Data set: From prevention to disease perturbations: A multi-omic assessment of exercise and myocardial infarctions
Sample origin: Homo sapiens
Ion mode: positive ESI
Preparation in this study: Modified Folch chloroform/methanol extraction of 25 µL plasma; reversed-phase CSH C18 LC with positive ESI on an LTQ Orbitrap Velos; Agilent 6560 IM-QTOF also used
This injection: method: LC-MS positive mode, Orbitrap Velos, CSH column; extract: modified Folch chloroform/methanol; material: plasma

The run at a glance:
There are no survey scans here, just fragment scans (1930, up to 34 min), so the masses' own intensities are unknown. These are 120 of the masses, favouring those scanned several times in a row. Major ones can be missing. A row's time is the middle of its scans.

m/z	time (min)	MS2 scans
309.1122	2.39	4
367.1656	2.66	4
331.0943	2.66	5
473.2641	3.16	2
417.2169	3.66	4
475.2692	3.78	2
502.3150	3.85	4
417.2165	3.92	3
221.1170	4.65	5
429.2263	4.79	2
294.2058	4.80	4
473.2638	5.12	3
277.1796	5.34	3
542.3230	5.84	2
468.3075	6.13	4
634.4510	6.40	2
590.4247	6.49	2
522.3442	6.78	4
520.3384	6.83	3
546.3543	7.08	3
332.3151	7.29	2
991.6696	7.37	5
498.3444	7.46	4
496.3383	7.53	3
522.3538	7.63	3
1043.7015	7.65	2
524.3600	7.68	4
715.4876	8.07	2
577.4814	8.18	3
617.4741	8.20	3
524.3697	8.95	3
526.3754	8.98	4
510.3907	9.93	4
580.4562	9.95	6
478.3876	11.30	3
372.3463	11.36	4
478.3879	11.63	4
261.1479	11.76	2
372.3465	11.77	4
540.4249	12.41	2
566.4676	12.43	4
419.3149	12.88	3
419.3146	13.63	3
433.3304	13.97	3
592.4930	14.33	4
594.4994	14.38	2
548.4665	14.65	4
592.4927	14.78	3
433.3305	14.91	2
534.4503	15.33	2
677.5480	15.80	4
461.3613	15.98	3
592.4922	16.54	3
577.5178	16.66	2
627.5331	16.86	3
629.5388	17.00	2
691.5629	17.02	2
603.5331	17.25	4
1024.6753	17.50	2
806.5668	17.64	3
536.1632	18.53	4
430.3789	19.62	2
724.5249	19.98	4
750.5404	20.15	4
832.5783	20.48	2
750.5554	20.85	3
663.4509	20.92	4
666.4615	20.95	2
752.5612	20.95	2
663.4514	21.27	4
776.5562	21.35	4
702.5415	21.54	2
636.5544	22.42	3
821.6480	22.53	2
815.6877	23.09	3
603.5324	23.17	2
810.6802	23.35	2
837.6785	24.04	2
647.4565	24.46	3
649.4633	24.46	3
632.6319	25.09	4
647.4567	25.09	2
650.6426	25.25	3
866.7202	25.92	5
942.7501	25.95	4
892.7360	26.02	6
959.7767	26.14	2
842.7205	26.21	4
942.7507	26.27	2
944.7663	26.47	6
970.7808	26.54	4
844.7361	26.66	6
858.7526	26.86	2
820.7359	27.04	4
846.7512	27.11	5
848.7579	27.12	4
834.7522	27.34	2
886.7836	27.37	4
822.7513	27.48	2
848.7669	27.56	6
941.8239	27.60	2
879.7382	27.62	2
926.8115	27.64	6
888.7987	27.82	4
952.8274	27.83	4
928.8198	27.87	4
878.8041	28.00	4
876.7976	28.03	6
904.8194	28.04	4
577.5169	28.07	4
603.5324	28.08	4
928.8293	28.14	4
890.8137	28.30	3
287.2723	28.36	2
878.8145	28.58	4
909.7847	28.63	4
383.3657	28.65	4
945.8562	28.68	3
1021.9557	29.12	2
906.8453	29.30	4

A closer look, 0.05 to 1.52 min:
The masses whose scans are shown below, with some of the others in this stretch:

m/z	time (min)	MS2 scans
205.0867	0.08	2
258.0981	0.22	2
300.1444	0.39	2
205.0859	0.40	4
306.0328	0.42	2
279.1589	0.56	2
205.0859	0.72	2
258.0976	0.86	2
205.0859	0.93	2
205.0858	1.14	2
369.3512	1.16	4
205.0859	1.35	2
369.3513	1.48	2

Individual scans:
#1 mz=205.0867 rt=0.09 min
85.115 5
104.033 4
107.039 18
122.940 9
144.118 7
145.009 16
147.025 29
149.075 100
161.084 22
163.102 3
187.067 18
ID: Likely inorganic or metal-containing ion. This scan alone may not settle the call.

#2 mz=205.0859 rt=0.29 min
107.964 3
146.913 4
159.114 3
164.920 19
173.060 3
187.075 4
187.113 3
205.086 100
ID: Ion formula probably C12H13O3+.

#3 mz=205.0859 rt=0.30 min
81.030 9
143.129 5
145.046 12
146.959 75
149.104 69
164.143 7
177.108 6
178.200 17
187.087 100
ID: Ion formula probably C12H13O3+. This scan alone may not settle the call. Some main peaks are unassigned, so the spectrum may be mixed.

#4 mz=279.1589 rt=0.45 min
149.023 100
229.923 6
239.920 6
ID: Ion C16H23O4+, likely [M+H]+ of C16H22O4; structure open. Likely class: Benzene and substituted derivatives.
Peak formulas, by exact mass: 149.023: C8H5O3+ (C8H18O lost)

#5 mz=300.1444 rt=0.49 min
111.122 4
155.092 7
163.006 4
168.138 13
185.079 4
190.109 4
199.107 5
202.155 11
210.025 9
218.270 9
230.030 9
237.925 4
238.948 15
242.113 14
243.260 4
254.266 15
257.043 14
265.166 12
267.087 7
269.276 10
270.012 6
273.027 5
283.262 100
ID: By mass alone: 168.138 C10H18NO+, 155.092 C6H11N4O+.

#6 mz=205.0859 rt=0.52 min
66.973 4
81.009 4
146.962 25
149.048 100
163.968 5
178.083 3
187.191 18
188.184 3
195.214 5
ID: Ion formula probably C12H13O3+. This scan alone may not settle the call. Some main peaks are unassigned, so the spectrum may be mixed.

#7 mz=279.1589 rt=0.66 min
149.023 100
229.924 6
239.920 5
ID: Ion C16H23O4+, likely [M+H]+ of C16H22O4; structure open. Likely class: Benzene and substituted derivatives.
Peak formulas, by exact mass: 149.023: C8H5O3+ (C8H18O lost)

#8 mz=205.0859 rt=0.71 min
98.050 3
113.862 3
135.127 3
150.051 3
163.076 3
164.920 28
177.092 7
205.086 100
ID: Likely inorganic or metal-containing ion. This scan alone may not settle the call.

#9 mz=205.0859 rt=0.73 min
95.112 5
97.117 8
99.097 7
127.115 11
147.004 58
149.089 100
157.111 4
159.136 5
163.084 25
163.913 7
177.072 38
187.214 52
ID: Ion formula probably C12H13O3+. This scan alone may not settle the call. Some main peaks are unassigned, so the spectrum may be mixed.

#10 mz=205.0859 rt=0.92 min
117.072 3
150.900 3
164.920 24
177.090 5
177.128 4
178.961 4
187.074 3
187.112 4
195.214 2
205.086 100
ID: Likely inorganic or metal-containing ion.

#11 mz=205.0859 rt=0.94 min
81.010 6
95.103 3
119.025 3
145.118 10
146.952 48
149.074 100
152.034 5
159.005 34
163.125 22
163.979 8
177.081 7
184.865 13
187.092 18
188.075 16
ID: Ion formula probably C12H13O3+. This scan alone may not settle the call. Some main peaks are unassigned, so the spectrum may be mixed.

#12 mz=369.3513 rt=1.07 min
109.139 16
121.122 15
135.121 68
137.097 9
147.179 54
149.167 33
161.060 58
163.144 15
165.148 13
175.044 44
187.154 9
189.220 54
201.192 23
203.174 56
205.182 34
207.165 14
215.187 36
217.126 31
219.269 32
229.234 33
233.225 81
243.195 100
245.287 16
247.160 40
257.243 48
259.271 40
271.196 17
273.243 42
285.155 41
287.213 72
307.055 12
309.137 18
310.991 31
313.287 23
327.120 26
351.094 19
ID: The ion is C27H45+. This scan alone may not settle the call. Some main peaks are unassigned, so the spectrum may be mixed.

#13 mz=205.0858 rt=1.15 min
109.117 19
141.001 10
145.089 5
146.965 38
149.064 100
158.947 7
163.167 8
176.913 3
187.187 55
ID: Ion formula probably C12H13O3+. This scan alone may not settle the call. Some main peaks are unassigned, so the spectrum may be mixed.

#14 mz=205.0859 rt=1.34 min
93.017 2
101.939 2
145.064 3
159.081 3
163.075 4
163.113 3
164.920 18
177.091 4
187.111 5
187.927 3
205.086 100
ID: Ion formula probably C12H13O3+.

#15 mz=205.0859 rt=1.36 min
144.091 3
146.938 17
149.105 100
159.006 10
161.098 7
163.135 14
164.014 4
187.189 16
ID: Ion formula probably C12H13O3+. This scan alone may not settle the call. Some main peaks are unassigned, so the spectrum may be mixed.

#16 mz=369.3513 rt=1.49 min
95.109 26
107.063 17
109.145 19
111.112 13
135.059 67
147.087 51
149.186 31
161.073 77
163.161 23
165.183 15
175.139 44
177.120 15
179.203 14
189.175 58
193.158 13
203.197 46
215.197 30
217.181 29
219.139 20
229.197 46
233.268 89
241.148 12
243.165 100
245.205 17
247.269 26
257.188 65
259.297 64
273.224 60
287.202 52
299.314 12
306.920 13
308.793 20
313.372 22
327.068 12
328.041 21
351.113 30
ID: The ion is C27H45+. This scan alone may not settle the call. Some main peaks are unassigned, so the spectrum may be mixed.

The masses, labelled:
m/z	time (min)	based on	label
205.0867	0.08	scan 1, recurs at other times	probably an inorganic or metal-containing ion (perhaps background, or a peak's tail)
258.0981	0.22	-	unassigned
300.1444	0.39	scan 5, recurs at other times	unassigned (perhaps background, or a peak's tail)
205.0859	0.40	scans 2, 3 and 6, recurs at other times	tentatively C12H13O3+ (perhaps background, or a peak's tail)
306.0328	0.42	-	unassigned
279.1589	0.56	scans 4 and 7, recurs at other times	probably C16H22O4 [M+H]+ (perhaps background, or a peak's tail)
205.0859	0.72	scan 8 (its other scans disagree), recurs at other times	probably an inorganic or metal-containing ion (perhaps background, or a peak's tail)
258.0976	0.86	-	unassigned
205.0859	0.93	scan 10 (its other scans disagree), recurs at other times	probably an inorganic or metal-containing ion (perhaps background, or a peak's tail)
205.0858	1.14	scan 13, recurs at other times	tentatively C12H13O3+ (the spectrum may be mixed) (perhaps background, or a peak's tail)
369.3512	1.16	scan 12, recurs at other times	probably C27H45+ (the spectrum may be mixed) (perhaps background, or a peak's tail)
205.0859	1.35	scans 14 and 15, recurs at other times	tentatively C12H13O3+ (perhaps background, or a peak's tail)
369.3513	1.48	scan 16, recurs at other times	probably C27H45+ (the spectrum may be mixed) (perhaps background, or a peak's tail)